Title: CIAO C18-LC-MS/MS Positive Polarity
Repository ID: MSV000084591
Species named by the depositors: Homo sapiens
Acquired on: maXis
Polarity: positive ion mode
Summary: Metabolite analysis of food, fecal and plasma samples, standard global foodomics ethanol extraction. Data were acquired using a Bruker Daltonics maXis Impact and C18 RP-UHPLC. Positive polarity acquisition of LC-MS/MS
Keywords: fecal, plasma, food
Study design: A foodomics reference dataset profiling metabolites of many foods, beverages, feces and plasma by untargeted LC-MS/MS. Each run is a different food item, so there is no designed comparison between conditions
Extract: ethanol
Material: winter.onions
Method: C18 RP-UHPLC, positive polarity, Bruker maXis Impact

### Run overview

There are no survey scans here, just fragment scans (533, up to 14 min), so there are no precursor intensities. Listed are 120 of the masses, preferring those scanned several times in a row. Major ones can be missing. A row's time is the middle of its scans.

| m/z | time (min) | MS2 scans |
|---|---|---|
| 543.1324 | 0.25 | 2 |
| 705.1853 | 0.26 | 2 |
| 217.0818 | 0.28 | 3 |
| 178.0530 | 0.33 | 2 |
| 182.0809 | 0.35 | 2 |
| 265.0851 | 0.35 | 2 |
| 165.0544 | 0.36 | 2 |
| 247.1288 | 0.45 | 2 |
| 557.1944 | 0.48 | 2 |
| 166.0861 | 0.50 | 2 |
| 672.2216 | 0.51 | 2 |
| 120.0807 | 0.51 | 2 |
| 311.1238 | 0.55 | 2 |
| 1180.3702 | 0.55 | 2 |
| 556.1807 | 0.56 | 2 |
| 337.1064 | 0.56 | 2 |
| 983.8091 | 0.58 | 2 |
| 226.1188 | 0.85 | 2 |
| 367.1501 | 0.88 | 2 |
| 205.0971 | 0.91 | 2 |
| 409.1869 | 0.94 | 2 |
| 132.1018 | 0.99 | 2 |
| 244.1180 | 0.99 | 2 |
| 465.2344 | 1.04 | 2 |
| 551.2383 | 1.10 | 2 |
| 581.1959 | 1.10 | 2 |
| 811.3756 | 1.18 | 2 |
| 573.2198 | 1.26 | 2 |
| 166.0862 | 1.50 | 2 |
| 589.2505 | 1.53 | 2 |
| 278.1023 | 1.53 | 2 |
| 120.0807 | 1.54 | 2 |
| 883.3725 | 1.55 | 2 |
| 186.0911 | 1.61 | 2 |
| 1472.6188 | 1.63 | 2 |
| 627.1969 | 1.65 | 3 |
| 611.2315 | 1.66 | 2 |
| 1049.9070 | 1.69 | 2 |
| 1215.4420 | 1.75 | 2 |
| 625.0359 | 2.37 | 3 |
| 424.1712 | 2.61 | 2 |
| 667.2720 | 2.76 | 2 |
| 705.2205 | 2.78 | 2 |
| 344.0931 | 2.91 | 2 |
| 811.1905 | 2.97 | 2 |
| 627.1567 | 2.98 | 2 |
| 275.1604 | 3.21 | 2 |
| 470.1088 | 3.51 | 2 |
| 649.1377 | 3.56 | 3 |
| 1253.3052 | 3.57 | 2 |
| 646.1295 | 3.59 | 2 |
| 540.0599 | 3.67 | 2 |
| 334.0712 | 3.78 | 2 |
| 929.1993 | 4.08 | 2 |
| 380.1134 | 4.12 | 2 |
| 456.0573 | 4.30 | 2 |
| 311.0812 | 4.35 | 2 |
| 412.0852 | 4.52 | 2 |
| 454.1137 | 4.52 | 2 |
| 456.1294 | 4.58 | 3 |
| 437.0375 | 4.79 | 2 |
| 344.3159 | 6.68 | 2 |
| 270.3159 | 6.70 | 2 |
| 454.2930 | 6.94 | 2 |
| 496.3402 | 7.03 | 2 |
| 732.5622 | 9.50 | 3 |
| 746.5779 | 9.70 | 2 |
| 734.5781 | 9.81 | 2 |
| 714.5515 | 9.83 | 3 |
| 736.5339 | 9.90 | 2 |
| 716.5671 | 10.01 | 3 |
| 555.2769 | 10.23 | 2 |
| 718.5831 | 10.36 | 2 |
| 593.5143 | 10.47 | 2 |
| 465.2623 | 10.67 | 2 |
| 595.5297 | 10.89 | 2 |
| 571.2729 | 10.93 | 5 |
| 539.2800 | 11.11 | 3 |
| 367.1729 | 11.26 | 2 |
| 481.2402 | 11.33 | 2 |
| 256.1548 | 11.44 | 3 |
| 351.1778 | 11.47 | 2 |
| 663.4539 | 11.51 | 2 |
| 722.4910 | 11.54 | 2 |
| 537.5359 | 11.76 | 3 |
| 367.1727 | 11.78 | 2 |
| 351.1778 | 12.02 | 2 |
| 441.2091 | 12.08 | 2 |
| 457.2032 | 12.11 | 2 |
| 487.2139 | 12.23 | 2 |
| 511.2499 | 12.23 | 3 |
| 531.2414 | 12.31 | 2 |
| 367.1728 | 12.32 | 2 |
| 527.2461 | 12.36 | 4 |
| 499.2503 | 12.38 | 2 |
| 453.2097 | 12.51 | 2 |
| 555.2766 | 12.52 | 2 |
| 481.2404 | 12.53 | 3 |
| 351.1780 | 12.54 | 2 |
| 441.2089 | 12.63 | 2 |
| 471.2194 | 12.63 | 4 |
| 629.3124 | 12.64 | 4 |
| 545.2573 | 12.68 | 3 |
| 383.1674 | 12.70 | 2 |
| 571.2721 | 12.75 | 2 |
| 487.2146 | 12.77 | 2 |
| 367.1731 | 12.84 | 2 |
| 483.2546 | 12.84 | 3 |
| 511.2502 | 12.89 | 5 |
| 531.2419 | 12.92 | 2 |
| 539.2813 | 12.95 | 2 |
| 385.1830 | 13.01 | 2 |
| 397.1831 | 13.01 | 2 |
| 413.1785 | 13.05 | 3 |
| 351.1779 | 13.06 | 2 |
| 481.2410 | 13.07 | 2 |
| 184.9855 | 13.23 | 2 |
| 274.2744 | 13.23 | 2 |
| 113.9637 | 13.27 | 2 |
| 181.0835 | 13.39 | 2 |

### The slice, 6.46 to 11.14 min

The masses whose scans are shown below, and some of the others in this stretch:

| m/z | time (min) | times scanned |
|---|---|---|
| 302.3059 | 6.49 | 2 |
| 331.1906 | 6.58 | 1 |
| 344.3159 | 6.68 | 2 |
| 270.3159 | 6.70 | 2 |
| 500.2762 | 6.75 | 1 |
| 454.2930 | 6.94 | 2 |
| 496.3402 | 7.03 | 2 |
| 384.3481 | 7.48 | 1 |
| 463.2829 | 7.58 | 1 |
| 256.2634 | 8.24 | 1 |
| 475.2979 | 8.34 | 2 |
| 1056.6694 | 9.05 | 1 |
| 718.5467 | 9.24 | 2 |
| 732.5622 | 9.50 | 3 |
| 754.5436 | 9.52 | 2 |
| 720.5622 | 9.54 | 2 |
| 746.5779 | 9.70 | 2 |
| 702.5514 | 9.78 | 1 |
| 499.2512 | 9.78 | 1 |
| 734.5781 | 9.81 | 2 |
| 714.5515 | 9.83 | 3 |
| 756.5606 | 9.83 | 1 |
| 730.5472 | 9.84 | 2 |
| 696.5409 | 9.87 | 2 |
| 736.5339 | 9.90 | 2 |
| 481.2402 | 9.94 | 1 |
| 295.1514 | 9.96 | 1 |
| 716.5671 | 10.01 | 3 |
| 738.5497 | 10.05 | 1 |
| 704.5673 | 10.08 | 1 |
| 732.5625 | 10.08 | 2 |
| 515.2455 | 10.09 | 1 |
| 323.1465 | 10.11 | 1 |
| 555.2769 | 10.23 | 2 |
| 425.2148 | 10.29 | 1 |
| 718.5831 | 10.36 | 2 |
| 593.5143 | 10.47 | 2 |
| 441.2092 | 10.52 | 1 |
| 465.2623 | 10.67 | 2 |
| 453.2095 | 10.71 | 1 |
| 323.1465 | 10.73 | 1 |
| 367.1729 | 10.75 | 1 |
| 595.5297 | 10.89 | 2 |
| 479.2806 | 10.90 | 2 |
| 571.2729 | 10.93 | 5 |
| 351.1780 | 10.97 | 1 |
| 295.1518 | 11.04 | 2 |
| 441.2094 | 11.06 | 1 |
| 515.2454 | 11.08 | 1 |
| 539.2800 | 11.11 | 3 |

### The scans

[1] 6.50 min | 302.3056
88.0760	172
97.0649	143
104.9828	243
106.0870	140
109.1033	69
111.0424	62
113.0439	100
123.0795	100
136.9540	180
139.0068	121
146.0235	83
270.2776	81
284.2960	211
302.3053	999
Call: Neutral losses: H2O to 284.2960. Ion formula probably C18H40NO2+.

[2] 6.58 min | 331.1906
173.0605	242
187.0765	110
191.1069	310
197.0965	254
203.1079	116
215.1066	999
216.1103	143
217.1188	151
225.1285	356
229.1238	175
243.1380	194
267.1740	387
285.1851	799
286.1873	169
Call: Neutral losses: CH2O2 to 285.1851, CH2O2 + H2O to 267.1740. Tentatively Carnosol, CC(C)c1cc2c(c(O)c1O)C13CCCC(C)(C)C1CC2OC3=O (C20H26O4, [M+H]+). Confidence 0.56. Class: Prenol lipids.
Possible structures for C20H26O4 [M+H]+ (probability): Carnosol, CC(C)c1cc2c(c(O)c1O)C13CCCC(C)(C)C1CC2OC3=O (0.56); CC(C)c1cc2c(c(O)c1O)C1C3CCC(C)(C)C1CC2OC3=O (0.05); CC(C)c1cc(O)c2c(c1O)C1CC3C(C)(C)CCCC23C(=O)O1 (0.04); CC(C)C1=CC(=O)C2=C(CCC3C(C)(C)CCCC23C(=O)O)C1=O (0.03); none of these (0.32)

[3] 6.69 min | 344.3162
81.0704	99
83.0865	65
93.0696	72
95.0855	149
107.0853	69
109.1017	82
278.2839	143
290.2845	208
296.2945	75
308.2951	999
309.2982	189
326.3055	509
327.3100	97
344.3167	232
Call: Likely formula C20H41NO3 ([M+H]+, ion C20H42NO3+). Confidence 0.96.

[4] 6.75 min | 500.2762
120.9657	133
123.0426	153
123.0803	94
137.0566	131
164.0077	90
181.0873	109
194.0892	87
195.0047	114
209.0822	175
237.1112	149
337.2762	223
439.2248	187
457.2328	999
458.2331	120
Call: Tentatively the lipid LPE 18:2 (C23H44NO7P, [M+Na]+). A better scan would help confirm this. Confidence 0.69.

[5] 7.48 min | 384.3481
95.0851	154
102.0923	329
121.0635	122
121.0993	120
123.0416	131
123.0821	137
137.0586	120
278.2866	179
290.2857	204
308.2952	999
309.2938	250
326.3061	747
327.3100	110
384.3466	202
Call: Fragments: 326.3061 C20H40NO2+, 308.2952 C20H38NO+. Ion formula probably C23H46NO3+. Confidence 0.66.

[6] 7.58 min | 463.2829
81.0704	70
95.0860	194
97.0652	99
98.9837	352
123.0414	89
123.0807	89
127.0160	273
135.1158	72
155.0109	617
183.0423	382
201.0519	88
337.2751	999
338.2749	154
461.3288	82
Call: Likely formula C23H43O7P ([M+H]+, ion C23H44O7P+). Confidence 0.93. Class: Glycerophospholipids.
Possible structures for C23H43O7P [M+H]+ (probability): CCCCCC=CCC=CCCCCCCCC(=O)OCC(O)COP(=O)(O)OCC (0.50); CCCCCC=CCC=CCCCCCCCC(=O)OC(CO)COP(=O)(O)OCC (in silico) (0.03); none of these (0.47)

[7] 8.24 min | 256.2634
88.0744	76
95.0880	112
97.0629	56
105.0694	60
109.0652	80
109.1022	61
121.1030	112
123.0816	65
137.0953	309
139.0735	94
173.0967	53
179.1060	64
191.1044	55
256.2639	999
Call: Ion formula probably C16H34NO+. A better scan would help confirm this.

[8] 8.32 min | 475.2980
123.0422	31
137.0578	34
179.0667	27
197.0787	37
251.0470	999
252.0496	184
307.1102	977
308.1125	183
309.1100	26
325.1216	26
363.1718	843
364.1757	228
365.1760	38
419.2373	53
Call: Likely formula C28H43O4P ([M+H]+, ion C28H44O4P+). Confidence 0.89. Class: Organic phosphoric acids and derivatives.

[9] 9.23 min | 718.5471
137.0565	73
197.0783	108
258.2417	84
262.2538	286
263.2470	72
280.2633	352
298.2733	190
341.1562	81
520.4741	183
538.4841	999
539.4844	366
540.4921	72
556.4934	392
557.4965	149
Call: Neutral losses: C6H10O5 to 556.4934, C6H12O6 to 538.4841. Tentatively the lipid HexCer 33:1;O4 (C39H75NO10, [M+H]+). Confidence 0.59.

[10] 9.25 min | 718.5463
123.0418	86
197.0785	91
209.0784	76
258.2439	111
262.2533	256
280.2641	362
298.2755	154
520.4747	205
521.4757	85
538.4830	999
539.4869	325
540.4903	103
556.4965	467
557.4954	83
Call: Neutral losses: C6H12O6 to 538.4830. Tentatively the lipid HexCer 33:1;O4 (C39H75NO10, [M+H]+). Confidence 0.60.

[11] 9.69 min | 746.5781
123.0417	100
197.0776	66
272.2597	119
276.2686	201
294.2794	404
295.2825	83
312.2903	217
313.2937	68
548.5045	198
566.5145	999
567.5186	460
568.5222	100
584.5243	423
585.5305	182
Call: Neutral losses: C6H10O5 to 584.5243, C6H12O6 to 566.5145. Fragments: 584.5243 C35H70NO5+, 566.5145 C35H68NO4+, 548.5045 C35H66NO3+, 312.2903 C19H38NO2+, 294.2794 C19H36NO+, 276.2686 C19H34N+. Tentatively the lipid HexCer 35:1;O4 (C41H79NO10, [M+H]+). Confidence 0.52.

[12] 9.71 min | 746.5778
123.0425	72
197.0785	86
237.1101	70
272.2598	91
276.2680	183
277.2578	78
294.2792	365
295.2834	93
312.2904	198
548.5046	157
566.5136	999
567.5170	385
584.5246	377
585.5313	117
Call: Neutral losses: C6H10O5 to 584.5246, C6H12O6 to 566.5136. Peaks explained: 584.5246 C35H70NO5+, 566.5136 C35H68NO4+, 294.2792 C19H36NO+. Tentatively the lipid HexCer 35:1;O4 (C41H79NO10, [M+H]+). Confidence 0.52.

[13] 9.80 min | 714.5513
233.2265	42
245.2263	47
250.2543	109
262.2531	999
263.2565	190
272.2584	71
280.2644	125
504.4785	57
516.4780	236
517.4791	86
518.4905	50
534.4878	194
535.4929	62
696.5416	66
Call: Neutral losses: C6H12O6 to 534.4878. Tentatively the lipid HexCer 34:2;O3 (C40H75NO9, [M+H]+). Confidence 0.53.

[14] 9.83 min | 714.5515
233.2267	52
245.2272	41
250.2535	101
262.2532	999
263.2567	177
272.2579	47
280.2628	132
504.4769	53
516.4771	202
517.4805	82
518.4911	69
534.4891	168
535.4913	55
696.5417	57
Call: Neutral losses: C6H12O6 to 534.4891. Fragment formulas: 696.5417 C40H74NO8+, 534.4891 C34H64NO3+, 516.4771 C34H62NO2+, 280.2628 C18H34NO+, 262.2532 C18H32N+, 250.2535 C17H32N+. Tentatively the lipid HexCer 34:2;O3 (C40H75NO9, [M+H]+). Confidence 0.53.

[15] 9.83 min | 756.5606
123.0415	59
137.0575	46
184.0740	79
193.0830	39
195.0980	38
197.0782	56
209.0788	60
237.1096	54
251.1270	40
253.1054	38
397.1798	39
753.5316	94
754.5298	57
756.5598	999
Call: No formula scored well. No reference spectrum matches.

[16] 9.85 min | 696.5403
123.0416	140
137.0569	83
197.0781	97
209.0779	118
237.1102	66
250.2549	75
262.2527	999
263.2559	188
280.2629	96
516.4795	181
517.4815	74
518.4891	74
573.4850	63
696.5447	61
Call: Elutes with scan 13, and the two masses fit one molecule, C40H75NO9, as [M+H]+ there and [M+H-H2O]+ here. Probably HexCer 34:2;O3, C40H75NO9, as [M+H-H2O]+. Confidence 0.90.

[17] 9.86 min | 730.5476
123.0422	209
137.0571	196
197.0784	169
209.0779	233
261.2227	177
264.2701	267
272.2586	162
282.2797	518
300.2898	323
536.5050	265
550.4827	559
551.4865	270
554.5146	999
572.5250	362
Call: Neutral losses: C6H8O6 to 554.5146, C6H12O6 to 550.4827. Assigned ions: 572.5250 C34H70NO5+, 554.5146 C34H68NO4+, 550.4827 C34H64NO4+, 282.2797 C18H36NO+. Likely formula C40H75NO10 ([M+H]+, ion C40H76NO10+). Confidence 0.90.

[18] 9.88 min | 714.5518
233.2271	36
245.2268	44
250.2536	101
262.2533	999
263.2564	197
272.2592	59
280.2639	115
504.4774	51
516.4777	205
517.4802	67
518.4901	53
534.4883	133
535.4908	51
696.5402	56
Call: Elutes with scan 16, and the two masses fit one molecule, C40H75NO9, as [M+H-H2O]+ there and [M+H]+ here. Neutral losses: C6H12O6 to 534.4883. Fragment formulas: 534.4883 C34H64NO3+, 516.4777 C34H62NO2+, 262.2533 C18H32N+. Tentatively the lipid HexCer 34:2;O3 (C40H75NO9, [M+H]+). Confidence 0.53.

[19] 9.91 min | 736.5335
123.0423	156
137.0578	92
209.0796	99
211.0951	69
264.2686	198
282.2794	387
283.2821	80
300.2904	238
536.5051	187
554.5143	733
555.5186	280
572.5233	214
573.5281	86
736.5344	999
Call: Elutes with scan 13, and together they fit one molecule, C40H75NO9, as [M+H]+ there and [M+Na]+ here. Tentatively the lipid HexCer 34:2;O3 (C40H75NO9, [M+Na]+). Another ion of the same compound would help confirm this. Confidence 0.69.

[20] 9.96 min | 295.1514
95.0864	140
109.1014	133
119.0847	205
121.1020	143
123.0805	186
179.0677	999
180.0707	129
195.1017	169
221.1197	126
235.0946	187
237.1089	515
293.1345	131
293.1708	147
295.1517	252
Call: Ion formula probably C14H24NaO5+. A better scan would help confirm this. Confidence 0.78.
Possible structures for C14H24O5 [M+Na]+ (probability): 1,2-bis[(4S)-2,2-dimethyl-1,3-dioxolan-4-yl]but-3-en-2-ol, C=CC(O)(CC1COC(C)(C)O1)C1COC(C)(C)O1 (0.12); none of these (0.88)

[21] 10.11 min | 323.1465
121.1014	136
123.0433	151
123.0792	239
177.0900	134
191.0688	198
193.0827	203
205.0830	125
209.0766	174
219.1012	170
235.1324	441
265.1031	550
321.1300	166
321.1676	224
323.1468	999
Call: Ion formula probably C15H24NaO6+. A better scan would help confirm this.

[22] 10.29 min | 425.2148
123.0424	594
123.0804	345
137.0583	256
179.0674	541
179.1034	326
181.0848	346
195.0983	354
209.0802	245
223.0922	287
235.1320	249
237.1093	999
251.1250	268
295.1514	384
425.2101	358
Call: Likely formula C20H34O8 ([M+Na]+, ion C20H34NaO8+). Confidence 0.89.

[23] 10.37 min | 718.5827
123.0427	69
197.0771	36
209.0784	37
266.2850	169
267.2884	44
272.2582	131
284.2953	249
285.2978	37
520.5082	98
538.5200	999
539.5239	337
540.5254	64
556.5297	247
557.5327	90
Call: Neutral losses: C6H10O5 to 556.5297, C6H12O6 to 538.5200. Probably HexCer 34:0;O3, C40H79NO9, as [M+H]+. Confidence 0.77.

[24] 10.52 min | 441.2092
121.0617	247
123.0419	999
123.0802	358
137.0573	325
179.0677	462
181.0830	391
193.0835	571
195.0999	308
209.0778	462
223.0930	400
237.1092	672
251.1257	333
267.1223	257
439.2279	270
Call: Likely formula C20H34O9 ([M+Na]+, ion C20H34NaO9+). A better scan would help confirm this. Confidence 0.82.

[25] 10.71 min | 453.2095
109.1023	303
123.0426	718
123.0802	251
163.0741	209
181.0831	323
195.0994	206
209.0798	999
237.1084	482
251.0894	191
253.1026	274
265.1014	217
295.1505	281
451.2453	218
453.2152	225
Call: By mass alone: 123.0802 C8H11O+. No formula scored well. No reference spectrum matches.

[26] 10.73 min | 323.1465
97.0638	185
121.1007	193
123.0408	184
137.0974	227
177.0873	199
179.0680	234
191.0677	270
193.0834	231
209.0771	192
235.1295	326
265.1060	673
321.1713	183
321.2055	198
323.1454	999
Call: Ion formula probably C15H24NaO6+. A better scan would help confirm this. Confidence 0.77.

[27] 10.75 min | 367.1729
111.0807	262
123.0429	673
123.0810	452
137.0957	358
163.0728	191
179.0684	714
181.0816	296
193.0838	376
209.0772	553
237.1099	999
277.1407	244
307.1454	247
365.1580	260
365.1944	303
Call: Likely formula C17H28O7 ([M+Na]+, ion C17H28NaO7+). A better scan would help confirm this. Confidence 0.77.

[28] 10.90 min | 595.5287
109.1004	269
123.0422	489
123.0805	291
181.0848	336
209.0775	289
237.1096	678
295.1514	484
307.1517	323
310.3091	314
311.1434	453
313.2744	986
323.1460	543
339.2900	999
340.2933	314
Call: Ion formula probably C37H71O5+.

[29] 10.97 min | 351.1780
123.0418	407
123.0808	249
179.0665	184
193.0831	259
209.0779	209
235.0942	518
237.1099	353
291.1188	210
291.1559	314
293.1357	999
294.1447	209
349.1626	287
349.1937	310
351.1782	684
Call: Neutral losses: C2H4O2 to 291.1559. Fragment formulas: 293.1357 C14H22NaO5+, 235.0942 C11H16NaO4+. Likely formula C17H28O6 ([M+Na]+, ion C17H28NaO6+). Confidence 0.79.

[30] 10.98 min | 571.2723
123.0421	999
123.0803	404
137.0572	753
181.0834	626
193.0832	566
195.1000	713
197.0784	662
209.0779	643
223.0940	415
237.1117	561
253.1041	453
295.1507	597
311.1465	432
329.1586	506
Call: By mass alone: 123.0803 C8H11O+. No formula scored well. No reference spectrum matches.

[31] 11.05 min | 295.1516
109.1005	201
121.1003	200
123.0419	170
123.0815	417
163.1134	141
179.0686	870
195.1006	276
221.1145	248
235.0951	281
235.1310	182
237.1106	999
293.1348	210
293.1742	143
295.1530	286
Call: Neutral losses: C2H4O2 to 235.1310. Ion formula probably C14H24NaO5+. A better scan would help confirm this. Confidence 0.76.
Possible structures for C14H24O5 [M+Na]+ (probability): 1,2-bis[(4S)-2,2-dimethyl-1,3-dioxolan-4-yl]but-3-en-2-ol, C=CC(O)(CC1COC(C)(C)O1)C1COC(C)(C)O1 (0.12); none of these (0.88)

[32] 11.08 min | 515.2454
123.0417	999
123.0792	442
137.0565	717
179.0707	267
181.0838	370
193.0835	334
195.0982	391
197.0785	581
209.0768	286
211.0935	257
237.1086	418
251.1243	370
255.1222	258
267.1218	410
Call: Ion formula probably C21H35N6O9+. This spectrum alone may not be enough to confirm it. Confidence 0.77.

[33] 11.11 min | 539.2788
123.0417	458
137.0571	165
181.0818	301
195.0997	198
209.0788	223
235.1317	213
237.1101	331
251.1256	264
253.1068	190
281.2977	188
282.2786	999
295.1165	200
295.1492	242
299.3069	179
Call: No formula scored well. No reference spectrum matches.

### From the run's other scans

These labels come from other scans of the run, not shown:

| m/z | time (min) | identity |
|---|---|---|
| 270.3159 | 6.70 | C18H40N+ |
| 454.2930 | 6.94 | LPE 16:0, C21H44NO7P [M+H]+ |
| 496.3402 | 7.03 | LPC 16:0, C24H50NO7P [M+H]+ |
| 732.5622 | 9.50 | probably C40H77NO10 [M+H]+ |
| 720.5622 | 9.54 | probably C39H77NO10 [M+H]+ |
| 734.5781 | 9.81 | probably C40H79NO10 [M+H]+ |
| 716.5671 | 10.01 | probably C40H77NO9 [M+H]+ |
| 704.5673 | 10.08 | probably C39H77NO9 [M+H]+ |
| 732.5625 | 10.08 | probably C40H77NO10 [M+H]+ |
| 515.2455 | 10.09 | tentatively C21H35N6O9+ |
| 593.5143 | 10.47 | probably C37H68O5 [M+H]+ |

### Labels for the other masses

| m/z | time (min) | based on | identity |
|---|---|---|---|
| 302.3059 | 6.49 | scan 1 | tentatively C18H40NO2+ |
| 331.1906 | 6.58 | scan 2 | tentatively Carnosol, C20H26O4 [M+H]+ |
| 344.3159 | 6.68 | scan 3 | probably C20H41NO3 [M+H]+ |
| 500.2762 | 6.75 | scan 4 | tentatively LPE 18:2, C23H44NO7P [M+Na]+ |
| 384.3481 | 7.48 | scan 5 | tentatively C23H46NO3+ |
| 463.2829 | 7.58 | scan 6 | probably C23H43O7P [M+H]+ |
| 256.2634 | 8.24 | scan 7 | tentatively C16H34NO+ |
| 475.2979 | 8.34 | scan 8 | probably C28H43O4P [M+H]+ |
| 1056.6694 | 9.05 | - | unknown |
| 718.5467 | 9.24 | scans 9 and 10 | tentatively HexCer 33:1;O4, C39H75NO10 [M+H]+ |
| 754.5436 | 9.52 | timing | probably [M+Na]+ of the molecule that gives 732.5622 (C40H77NO10) |
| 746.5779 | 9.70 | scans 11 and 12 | tentatively HexCer 35:1;O4, C41H79NO10 [M+H]+ |
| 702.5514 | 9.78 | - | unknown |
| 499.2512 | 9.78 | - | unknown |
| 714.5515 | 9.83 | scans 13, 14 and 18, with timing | probably [M+H]+ of the molecule that gives 696.5409 (likely HexCer 34:2;O3) |
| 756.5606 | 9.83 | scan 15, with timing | probably [M+Na]+ of the molecule that gives 734.5781 (C40H79NO10) |
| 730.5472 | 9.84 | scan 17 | probably C40H75NO10 [M+H]+ |
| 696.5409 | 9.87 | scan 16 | likely HexCer 34:2;O3, C40H75NO9 [M+H-H2O]+ |
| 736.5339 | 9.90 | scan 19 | tentatively HexCer 34:2;O3, C40H75NO9 [M+Na]+ |
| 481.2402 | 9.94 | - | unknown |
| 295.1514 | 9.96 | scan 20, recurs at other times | tentatively C14H24NaO5+ (perhaps background, or a peak's tail) |
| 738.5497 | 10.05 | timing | probably [M+Na]+ of the molecule that gives 716.5671 (C40H77NO9) |
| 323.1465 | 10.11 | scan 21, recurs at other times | tentatively C15H24NaO6+ (perhaps background, or a peak's tail) |
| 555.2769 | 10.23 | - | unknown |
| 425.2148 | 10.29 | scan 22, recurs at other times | probably C20H34O8 [M+Na]+ (perhaps background, or a peak's tail) |
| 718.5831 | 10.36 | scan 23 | likely HexCer 34:0;O3, C40H79NO9 [M+H]+ |
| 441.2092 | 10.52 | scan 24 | probably C20H34O9 [M+Na]+ |
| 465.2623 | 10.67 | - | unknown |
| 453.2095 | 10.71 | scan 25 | unknown |
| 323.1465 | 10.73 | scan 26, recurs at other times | tentatively C15H24NaO6+ (perhaps background, or a peak's tail) |
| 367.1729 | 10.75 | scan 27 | probably C17H28O7 [M+Na]+ |
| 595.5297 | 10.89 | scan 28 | tentatively C37H71O5+ |
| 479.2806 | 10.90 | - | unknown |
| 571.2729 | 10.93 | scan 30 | unknown |
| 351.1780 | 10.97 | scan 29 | probably C17H28O6 [M+Na]+ |
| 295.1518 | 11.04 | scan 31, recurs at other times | tentatively C14H24NaO5+ (perhaps background, or a peak's tail) |
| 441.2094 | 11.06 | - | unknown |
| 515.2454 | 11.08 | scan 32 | tentatively C21H35N6O9+ |
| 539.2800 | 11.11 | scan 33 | unknown |

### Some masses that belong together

- At 9.50 min, 2 masses probably come from one molecule, C40H77NO10: 732.5622 [M+H]+ and 754.5436 [M+Na]+.
- At 9.81 min, 2 masses probably come from one molecule, C40H79NO10: 734.5781 [M+H]+ and 756.5606 [M+Na]+.
- At 9.87 min, 2 masses probably come from one molecule, likely HexCer 34:2;O3 (C40H75NO9): 696.5409 [M+H-H2O]+ and 714.5515 [M+H]+.
- At 10.01 min, 2 masses probably come from one molecule, C40H77NO9: 716.5671 [M+H]+ and 738.5497 [M+Na]+.